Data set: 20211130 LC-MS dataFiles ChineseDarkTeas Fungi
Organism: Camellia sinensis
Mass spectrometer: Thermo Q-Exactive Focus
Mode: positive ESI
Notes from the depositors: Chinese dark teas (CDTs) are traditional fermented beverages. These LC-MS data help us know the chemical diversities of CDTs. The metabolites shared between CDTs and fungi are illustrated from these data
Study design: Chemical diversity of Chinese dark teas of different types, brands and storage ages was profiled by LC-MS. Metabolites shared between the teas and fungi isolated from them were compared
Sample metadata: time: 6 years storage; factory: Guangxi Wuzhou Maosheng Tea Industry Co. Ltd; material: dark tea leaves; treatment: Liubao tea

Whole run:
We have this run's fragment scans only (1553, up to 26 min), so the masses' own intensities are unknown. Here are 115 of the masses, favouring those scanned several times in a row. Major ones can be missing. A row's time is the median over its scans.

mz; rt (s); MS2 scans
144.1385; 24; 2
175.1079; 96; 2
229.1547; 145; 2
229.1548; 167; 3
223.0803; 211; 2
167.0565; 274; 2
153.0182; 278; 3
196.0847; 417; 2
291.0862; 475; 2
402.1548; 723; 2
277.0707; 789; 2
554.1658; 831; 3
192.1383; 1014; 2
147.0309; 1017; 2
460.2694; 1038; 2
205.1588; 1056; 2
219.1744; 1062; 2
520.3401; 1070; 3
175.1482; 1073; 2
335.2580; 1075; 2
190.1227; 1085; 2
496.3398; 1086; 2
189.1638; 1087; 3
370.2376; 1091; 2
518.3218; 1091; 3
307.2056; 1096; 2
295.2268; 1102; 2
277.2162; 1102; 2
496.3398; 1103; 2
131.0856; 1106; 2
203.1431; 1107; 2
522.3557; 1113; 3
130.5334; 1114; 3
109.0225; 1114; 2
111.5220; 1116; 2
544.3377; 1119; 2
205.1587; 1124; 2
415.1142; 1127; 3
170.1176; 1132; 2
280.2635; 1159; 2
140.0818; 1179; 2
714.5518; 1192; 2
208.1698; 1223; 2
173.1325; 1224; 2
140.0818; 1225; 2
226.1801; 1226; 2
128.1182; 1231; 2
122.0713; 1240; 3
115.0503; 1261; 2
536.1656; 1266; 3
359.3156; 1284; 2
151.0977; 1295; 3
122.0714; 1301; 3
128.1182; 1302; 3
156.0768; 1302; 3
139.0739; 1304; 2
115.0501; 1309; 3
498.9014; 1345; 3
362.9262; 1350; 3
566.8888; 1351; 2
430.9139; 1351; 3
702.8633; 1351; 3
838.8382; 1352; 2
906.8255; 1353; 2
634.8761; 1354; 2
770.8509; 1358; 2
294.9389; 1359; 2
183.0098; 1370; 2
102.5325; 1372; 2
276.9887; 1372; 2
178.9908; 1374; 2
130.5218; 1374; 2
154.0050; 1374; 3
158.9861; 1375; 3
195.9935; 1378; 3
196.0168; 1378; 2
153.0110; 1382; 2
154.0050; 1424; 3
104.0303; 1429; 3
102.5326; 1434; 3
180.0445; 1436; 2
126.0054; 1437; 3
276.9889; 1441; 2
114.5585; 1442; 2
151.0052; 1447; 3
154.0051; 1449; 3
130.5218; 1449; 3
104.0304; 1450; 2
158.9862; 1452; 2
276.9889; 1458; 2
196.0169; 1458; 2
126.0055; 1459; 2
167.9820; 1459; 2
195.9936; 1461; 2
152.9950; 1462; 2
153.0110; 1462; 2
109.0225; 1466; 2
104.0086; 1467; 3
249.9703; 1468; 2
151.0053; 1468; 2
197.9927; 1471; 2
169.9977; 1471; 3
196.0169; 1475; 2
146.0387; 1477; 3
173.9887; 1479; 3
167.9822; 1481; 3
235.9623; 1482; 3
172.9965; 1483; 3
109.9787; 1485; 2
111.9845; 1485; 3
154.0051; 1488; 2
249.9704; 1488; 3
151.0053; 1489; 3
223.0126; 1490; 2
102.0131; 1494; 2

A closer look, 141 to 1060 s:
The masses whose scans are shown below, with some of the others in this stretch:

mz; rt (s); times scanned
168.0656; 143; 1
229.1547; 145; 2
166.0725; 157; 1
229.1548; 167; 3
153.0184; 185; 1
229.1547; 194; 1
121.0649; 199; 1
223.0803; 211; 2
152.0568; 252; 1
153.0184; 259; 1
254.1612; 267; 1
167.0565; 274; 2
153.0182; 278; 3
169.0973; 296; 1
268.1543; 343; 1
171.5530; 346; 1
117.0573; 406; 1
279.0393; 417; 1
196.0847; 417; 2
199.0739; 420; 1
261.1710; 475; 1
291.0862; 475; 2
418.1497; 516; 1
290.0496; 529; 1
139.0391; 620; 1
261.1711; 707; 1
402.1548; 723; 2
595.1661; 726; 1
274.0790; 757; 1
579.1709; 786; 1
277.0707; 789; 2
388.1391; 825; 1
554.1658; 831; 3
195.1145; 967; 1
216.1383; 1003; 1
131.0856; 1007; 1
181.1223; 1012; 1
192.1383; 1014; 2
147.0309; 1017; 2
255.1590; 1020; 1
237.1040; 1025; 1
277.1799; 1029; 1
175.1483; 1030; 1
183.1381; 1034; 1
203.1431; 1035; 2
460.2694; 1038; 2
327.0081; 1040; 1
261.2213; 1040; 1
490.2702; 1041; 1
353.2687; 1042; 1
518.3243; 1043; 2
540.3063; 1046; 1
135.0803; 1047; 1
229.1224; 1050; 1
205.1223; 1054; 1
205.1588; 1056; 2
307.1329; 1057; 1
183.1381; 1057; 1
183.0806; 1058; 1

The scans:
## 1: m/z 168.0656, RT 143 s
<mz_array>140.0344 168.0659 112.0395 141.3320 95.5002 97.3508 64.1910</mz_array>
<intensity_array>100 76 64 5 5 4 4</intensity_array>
Likely formula C8H9NO3 ([M+H]+, ion C8H10NO3+).
Peak formulas, by exact mass:
  m/z 168.0659 precursor
  m/z 140.0344 C6H6NO3+ loss of C2H4
  m/z 112.0395 C5H6NO2+ loss of C3H4O

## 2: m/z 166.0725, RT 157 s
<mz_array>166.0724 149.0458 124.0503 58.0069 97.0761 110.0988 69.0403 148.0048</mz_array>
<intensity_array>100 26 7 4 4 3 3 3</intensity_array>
Likely formula C6H7N5O ([M+H]+, ion C6H8N5O+).
Candidates for C6H7N5O [M+H]+, with the chance of each:
  9-Methylguanine, Cn1cnc2c(O)nc(N)nc21 (46%)
  7-MeG, Cn1cnc2nc(N)nc(O)c21 (8%)
  other (46%)
Peak formulas, by exact mass:
  m/z 166.0724 precursor
  m/z 149.0458 C6H5N4O+ loss of NH3
  m/z 124.0503 C5H6N3O+ loss of CH2N2

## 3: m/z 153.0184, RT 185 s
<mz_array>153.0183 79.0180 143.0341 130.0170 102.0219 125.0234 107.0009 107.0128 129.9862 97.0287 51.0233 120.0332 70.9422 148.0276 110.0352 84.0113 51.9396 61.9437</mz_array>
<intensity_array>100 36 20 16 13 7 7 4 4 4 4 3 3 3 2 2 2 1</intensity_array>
[M+H-H2O]+ of C7H6O5: Gallic acid, O=C(O)c1cc(O)c(O)c(O)c1, or an isomer much like it.

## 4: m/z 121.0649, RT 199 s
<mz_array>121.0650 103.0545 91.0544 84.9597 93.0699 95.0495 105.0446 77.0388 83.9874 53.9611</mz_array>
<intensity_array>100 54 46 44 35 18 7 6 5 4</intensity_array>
Composition C8H9O+; not identified further.
Peak formulas, by exact mass:
  m/z 121.0650 precursor
  m/z 103.0545 C8H7+ loss of H2O
  m/z 95.0495 C6H7O+ loss of C2H2
  m/z 93.0699 C7H9+ loss of CO
  m/z 91.0544 C7H7+ loss of CH2O
  m/z 77.0388 C6H5+ loss of C2H4O

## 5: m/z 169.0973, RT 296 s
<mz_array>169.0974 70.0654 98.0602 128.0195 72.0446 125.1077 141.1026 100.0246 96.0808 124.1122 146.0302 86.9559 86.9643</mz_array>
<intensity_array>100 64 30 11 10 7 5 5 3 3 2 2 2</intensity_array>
Composition C8H13N2O2+; not identified further. Class: Carboxylic acids and derivatives.
Peak formulas, by exact mass:
  m/z 169.0974 precursor
  m/z 141.1026 C7H13N2O+ loss of CO
  m/z 125.1077 C7H13N2+ loss of CO2
  m/z 98.0602 C5H8NO+ loss of C3H5NO
  m/z 96.0808 C6H10N+ loss of C2H3NO2
  m/z 72.0446 C3H6NO+ loss of C5H7NO
  m/z 70.0654 C4H8N+ loss of C4H5NO2

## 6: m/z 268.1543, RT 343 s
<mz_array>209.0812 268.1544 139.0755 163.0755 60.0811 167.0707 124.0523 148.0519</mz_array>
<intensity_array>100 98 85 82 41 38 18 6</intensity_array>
Composition C14H22NO4+; not identified further. Class: Carboxylic acids and derivatives.
Peak formulas, by exact mass:
  m/z 268.1544 precursor
  m/z 209.0812 C11H13O4+ loss of C3H9N
  m/z 167.0707 C9H11O3+
  m/z 163.0755 C10H11O2+
  m/z 139.0755 C8H11O2+
  m/z 124.0523 C7H8O2+•
  m/z 60.0811 C3H10N+

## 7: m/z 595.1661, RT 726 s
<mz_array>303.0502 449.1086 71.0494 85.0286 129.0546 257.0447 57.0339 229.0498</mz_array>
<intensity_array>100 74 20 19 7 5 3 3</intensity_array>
[M+H]+, C27H30O15, CC1OC(Oc2cc(O)c3c(=O)c(OC4OC(C)C(O)C(O)C4O)c(-c4ccc(O)c(O)c4)oc3c2)C(O)C(O)C1O, Quercetin-3,7-O-alpha-L-dirhamnopyranoside [level 2] A positional isomer or stereoisomer could give the same spectrum. (Phenylpropanoids and polyketides / Flavonoids).
Peak formulas, by exact mass:
  m/z 449.1086 C21H21O11+
  m/z 303.0502 C15H11O7+
  m/z 129.0546 C6H9O3+
  m/z 85.0286 C4H5O2+
  m/z 71.0494 C4H7O+

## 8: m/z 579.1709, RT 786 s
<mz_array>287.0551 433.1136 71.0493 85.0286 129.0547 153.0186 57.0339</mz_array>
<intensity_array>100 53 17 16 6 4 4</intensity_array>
[M+H]+ of Kaempferitrin (C27H30O14); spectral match. CC1OC(Oc2cc(O)c3c(=O)c(OC4OC(C)C(O)C(O)C4O)c(-c4ccc(O)cc4)oc3c2)C(O)C(O)C1O No standard was run, so an isomer is possible. Belongs to Flavonoids.
Peak formulas, by exact mass:
  m/z 433.1136 C21H21O10+
  m/z 287.0551 C15H11O6+
  m/z 153.0186 C7H5O4+
  m/z 129.0547 C6H9O3+
  m/z 85.0286 C4H5O2+
  m/z 71.0493 C4H7O+
  m/z 57.0339 C3H5O+

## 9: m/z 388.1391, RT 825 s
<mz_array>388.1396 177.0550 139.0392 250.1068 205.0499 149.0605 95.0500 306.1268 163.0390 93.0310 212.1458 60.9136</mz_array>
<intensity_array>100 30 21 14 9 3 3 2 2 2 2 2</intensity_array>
Composition C20H22NO7+; not identified further.
Peak formulas, by exact mass:
  m/z 388.1396 precursor
  m/z 250.1068 C13H16NO4+
  m/z 205.0499 C11H9O4+
  m/z 177.0550 C10H9O3+
  m/z 163.0390 C9H7O3+
  m/z 149.0605 C9H9O2+
  m/z 139.0392 C7H7O3+
  m/z 95.0500 C6H7O+

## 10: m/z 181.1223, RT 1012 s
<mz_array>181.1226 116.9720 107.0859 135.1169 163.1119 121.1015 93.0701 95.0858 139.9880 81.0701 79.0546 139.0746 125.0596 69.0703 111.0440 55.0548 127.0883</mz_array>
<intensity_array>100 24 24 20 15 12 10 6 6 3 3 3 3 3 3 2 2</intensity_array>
Likely Dihydroactinidiolide, CC1(C)CCCC2(C)OC(=O)C=C12 (C11H16O2, [M+H]+).
Candidates for C11H16O2 [M+H]+, with the chance of each:
  Dihydroactinidiolide, CC1(C)CCCC2(C)OC(=O)C=C12 (86%)
  other (14%)
Peak formulas, by exact mass:
  m/z 181.1226 precursor
  m/z 163.1119 C11H15O+ loss of H2O
  m/z 139.0746 C8H11O2+ loss of C3H6
  m/z 135.1169 C10H15+ loss of CH2O2
  m/z 125.0596 C7H9O2+ loss of C4H8
  m/z 121.1015 C9H13+ loss of C2H4O2
  m/z 111.0440 C6H7O2+ loss of C5H10
  m/z 107.0859 C8H11+ loss of C3H6O2
  m/z 95.0858 C7H11+ loss of C4H6O2
  m/z 93.0701 C7H9+ loss of C4H8O2
  m/z 81.0701 C6H9+
  m/z 79.0546 C6H7+
  m/z 69.0703 C5H9+
  m/z 55.0548 C4H7+

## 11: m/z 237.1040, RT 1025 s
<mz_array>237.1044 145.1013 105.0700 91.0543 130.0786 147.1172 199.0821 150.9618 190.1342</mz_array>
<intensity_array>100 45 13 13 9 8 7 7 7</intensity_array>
Low-mass fragments fit 147.1172 C11H15+, 145.1013 C11H13+, 105.0700 C8H9+, 91.0543 C7H7+.

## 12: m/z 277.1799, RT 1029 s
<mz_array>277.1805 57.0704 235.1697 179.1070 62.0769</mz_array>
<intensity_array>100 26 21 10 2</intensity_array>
Tentatively (2,6-ditert-butyl-4-formylphenyl) acetate, CC(=O)Oc1c(C(C)(C)C)cc(C=O)cc1C(C)(C)C or a related isomer (C17H24O3, [M+H]+).
Candidates for C17H24O3 [M+H]+, with the chance of each:
  (2,6-ditert-butyl-4-formylphenyl) acetate, CC(=O)Oc1c(C(C)(C)C)cc(C=O)cc1C(C)(C)C (28%)
  (2,4-ditert-butyl-6-formylphenyl) acetate, CC(=O)Oc1c(C=O)cc(C(C)(C)C)cc1C(C)(C)C (5%)
  (3,6-ditert-butyl-2-formylphenyl) acetate, CC(=O)Oc1c(C(C)(C)C)ccc(C(C)(C)C)c1C=O (3%)
  CC(=O)OC=C1C=C(C(C)(C)C)C(=O)C(C(C)(C)C)=C1 (3%)
  other (61%)
Peak formulas, by exact mass:
  m/z 277.1805 precursor
  m/z 235.1697 C15H23O2+ loss of C2H2O
  m/z 179.1070 C11H15O2+ loss of C6H10O
  m/z 57.0704 C4H9+

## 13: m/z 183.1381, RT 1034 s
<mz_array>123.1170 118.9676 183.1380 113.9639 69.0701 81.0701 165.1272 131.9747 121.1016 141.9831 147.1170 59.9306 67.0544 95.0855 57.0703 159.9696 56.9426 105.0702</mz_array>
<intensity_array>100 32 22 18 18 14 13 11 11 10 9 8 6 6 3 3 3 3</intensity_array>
Composition C11H19O2+; not identified further.
Peak formulas, by exact mass:
  m/z 183.1380 precursor
  m/z 165.1272 C11H17O+ loss of H2O
  m/z 147.1170 C11H15+ loss of 2 H2O
  m/z 123.1170 C9H15+ loss of C2H4O2
  m/z 121.1016 C9H13+ loss of C2H6O2
  m/z 95.0855 C7H11+ loss of C4H8O2
  m/z 81.0701 C6H9+
  m/z 69.0701 C5H9+
  m/z 67.0544 C5H7+

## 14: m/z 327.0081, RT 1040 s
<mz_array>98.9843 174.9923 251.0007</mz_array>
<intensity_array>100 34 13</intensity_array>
Best ion formula, uncertain: C9H19Cl3O4P+.
Candidates for C9H18Cl3O4P [M+H]+, with the chance of each:
  Tris(2-chloropropyl) phosphate, CC(Cl)COP(=O)(OCC(C)Cl)OCC(C)Cl (39%)
  Tris(1-chloro-2-propyl)phosphate, CC(CCl)OP(=O)(OC(C)CCl)OC(C)CCl (17%)
  bis(1-chloropropan-2-yl) 2-chloropropyl phosphate, CC(Cl)COP(=O)(OC(C)CCl)OC(C)CCl (6%)
  1-chloropropan-2-yl bis(2-chloropropyl) phosphate, CC(Cl)COP(=O)(OCC(C)Cl)OC(C)CCl (4%)
  Tris(3-chloropropyl) phosphate, O=P(OCCCCl)(OCCCCl)OCCCCl (4%)
  other (30%)

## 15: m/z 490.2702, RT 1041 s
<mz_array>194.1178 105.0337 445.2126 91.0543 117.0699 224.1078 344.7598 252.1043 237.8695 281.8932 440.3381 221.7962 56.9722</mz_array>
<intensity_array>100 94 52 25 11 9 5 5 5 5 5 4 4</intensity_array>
Best ion formula, uncertain: C29H36N3O4+.
Peak formulas, by exact mass:
  m/z 445.2126 C27H29N2O4+ loss of C2H7N
  m/z 224.1078 C15H14NO+
  m/z 194.1178 C11H16NO2+
  m/z 117.0699 C9H9+
  m/z 105.0337 C7H5O+
  m/z 91.0543 C7H7+

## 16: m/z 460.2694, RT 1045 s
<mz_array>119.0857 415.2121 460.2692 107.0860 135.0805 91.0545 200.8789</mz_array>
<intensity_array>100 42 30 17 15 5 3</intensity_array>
Best ion formula, uncertain: C26H38NO6+. A better scan would help confirm this.
Peak formulas, by exact mass:
  m/z 460.2692 precursor
  m/z 415.2121 C24H31O6+ loss of C2H7N
  m/z 135.0805 C9H11O+
  m/z 119.0857 C9H11+
  m/z 107.0860 C8H11+
  m/z 91.0545 C7H7+

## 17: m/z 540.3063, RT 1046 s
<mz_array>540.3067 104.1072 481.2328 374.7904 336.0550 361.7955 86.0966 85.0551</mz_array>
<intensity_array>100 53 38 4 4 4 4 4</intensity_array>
Likely formula C26H48NO7P ([M+Na]+, ion C26H48NNaO7P+). Class: Glycerophospholipids.
Peak formulas, by exact mass:
  m/z 540.3067 precursor
  m/z 481.2328 C23H39NaO7P+ loss of C3H9N
  m/z 104.1072 C5H14NO+
  m/z 86.0966 C5H12N+

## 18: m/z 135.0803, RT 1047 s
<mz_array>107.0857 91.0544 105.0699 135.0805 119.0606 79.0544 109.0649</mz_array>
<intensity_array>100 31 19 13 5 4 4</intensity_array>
Likely formula C9H10O ([M+H]+, ion C9H11O+). Class: Benzene and substituted derivatives.
Candidates for C9H10O [M+H]+, with the chance of each:
  3,4-Dimethylbenzaldehyde, Cc1ccc(C=O)cc1C (15%)
  2,4-Dimethylbenzaldehyde, Cc1ccc(C=O)c(C)c1 (7%)
  3,5-Dimethylbenzaldehyde, Cc1cc(C)cc(C=O)c1 (4%)
  other (74%)
Peak formulas, by exact mass:
  m/z 135.0805 precursor
  m/z 107.0857 C8H11+ loss of CO
  m/z 105.0699 C8H9+ loss of CH2O
  m/z 91.0544 C7H7+ loss of C2H4O
  m/z 79.0544 C6H7+ loss of C3H4O

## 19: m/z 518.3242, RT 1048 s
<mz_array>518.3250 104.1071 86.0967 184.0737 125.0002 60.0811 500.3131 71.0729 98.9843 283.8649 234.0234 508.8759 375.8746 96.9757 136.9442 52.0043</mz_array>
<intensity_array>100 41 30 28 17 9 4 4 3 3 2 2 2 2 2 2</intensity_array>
Elutes with scan 17, and the two masses fit one molecule, C26H48NO7P, as [M+Na]+ there and [M+H]+ here. [M+H]+ of LPC 18:3, C26H48NO7P (rule-based lipid annotation).
Peak formulas, by exact mass:
  m/z 518.3250 precursor
  m/z 500.3131 C26H47NO6P+ loss of H2O
  m/z 184.0737 C5H15NO4P+
  m/z 125.0002 C2H6O4P+
  m/z 104.1071 C5H14NO+
  m/z 98.9843 H4O4P+
  m/z 86.0967 C5H12N+
  m/z 60.0811 C3H10N+

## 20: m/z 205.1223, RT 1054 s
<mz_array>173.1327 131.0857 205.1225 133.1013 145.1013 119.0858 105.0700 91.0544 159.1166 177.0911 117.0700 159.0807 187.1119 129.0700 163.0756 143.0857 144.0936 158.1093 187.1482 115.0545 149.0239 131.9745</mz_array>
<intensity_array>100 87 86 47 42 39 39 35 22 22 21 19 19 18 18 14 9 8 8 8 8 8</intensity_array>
Composition C13H17O2+; not identified further.
Peak formulas, by exact mass:
  m/z 205.1225 precursor
  m/z 187.1119 C13H15O+ loss of H2O
  m/z 177.0911 C11H13O2+ loss of C2H4
  m/z 163.0756 C10H11O2+ loss of C3H6
  m/z 159.1166 C12H15+ loss of CH2O2
  m/z 159.0807 C11H11O+ loss of C2H6O
  m/z 145.1013 C11H13+ loss of C2H4O2
  m/z 143.0857 C11H11+ loss of C2H6O2
  m/z 133.1013 C10H13+ loss of C3H4O2
  m/z 131.0857 C10H11+ loss of C3H6O2
  m/z 129.0700 C10H9+ loss of C3H8O2
  m/z 119.0858 C9H11+ loss of C4H6O2
  m/z 117.0700 C9H9+ loss of C4H8O2
  m/z 115.0545 C9H7+ loss of C4H10O2
  m/z 105.0700 C8H9+
  m/z 91.0544 C7H7+

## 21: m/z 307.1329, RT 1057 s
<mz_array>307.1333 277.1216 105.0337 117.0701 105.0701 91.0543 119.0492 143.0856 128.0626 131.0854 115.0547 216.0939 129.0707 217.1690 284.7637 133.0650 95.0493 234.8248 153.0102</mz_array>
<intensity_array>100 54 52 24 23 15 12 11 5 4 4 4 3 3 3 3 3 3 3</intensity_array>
Composition C20H19O3+; not identified further.
Peak formulas, by exact mass:
  m/z 307.1333 precursor
  m/z 143.0856 C11H11+
  m/z 133.0650 C9H9O+
  m/z 131.0854 C10H11+
  m/z 129.0707 C10H9+
  m/z 119.0492 C8H7O+
  m/z 117.0701 C9H9+
  m/z 115.0547 C9H7+
  m/z 105.0701 C8H9+
  m/z 105.0337 C7H5O+
  m/z 95.0493 C6H7O+
  m/z 91.0543 C7H7+

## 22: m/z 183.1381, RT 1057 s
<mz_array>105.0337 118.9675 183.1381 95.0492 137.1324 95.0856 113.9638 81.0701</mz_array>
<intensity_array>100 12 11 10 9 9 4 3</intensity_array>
Best ion formula, uncertain: C11H19O2+. Some main peaks are unassigned, so the spectrum may be mixed.

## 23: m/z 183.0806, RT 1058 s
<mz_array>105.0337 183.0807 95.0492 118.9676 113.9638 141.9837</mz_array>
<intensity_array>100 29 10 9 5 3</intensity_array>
Likely Benzophenone, O=C(c1ccccc1)c1ccccc1 (C13H10O, [M+H]+). Class: Benzene and substituted derivatives.
Candidates for C13H10O [M+H]+, with the chance of each:
  Benzophenone, O=C(c1ccccc1)c1ccccc1 (89%)
  other (11%)
Peak formulas, by exact mass:
  m/z 183.0807 precursor
  m/z 105.0337 C7H5O+ benzoyl
  m/z 95.0492 C6H7O+ loss of C7H4

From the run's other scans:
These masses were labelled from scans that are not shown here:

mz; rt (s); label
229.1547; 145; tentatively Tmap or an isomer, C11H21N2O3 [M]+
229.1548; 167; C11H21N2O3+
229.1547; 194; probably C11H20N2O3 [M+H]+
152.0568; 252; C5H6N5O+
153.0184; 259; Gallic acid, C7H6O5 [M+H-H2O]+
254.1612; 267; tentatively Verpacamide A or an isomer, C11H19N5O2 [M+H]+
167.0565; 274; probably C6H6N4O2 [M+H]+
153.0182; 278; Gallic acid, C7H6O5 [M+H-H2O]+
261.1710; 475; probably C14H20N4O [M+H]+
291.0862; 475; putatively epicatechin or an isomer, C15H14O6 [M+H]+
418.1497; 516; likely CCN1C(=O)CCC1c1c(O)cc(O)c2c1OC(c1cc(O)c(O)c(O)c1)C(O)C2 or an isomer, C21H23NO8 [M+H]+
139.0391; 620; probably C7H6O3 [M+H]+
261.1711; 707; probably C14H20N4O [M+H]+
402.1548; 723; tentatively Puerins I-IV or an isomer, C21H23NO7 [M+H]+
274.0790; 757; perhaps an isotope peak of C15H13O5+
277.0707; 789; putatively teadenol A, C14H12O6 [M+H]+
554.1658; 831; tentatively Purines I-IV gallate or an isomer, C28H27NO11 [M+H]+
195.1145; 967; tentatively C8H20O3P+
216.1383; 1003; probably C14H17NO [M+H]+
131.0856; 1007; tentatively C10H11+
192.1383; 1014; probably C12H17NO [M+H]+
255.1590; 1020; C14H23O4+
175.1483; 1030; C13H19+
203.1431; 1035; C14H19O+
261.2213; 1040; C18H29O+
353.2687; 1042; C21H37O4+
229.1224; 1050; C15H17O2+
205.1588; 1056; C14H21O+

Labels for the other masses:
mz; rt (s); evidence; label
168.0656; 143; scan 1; probably C8H9NO3 [M+H]+
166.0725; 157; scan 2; probably C6H7N5O [M+H]+
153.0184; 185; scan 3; likely Gallic acid or an isomer, C7H6O5 [M+H-H2O]+
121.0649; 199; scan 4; C8H9O+
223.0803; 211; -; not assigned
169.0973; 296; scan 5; C8H13N2O2+
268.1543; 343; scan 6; C14H22NO4+
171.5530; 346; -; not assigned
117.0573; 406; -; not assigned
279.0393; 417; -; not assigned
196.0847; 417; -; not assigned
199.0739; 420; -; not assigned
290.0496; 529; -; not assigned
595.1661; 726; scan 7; putatively Quercetin-3,7-O-alpha-L-dirhamnopyranoside or an isomer, C27H30O15 [M+H]+
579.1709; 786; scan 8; putatively Kaempferitrin or an isomer, C27H30O14 [M+H]+
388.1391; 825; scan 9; C20H22NO7+
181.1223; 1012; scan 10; likely Dihydroactinidiolide, C11H16O2 [M+H]+
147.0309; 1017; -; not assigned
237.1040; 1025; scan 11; not assigned
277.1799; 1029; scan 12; tentatively (2,6-ditert-butyl-4-formylphenyl) acetate or an isomer, C17H24O3 [M+H]+, usually a lab contaminant
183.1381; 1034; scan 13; C11H19O2+
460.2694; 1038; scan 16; tentatively C26H38NO6+
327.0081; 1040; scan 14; tentatively C9H19Cl3O4P+
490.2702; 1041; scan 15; tentatively C29H36N3O4+
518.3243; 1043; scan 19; LPC 18:3, C26H48NO7P [M+H]+
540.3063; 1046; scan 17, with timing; probably [M+Na]+ of the molecule that gives 518.3243 (LPC 18:3)
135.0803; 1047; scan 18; probably C9H10O [M+H]+
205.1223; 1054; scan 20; C13H17O2+
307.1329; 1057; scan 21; C20H19O3+
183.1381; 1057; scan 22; tentatively C11H19O2+ (the spectrum may be mixed)
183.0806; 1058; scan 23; likely Benzophenone, C13H10O [M+H]+, usually a lab contaminant

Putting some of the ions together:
- At 1043 s, 2 masses probably come from one molecule, LPC 18:3 (C26H48NO7P): 518.3243 [M+H]+ and 540.3063 [M+Na]+.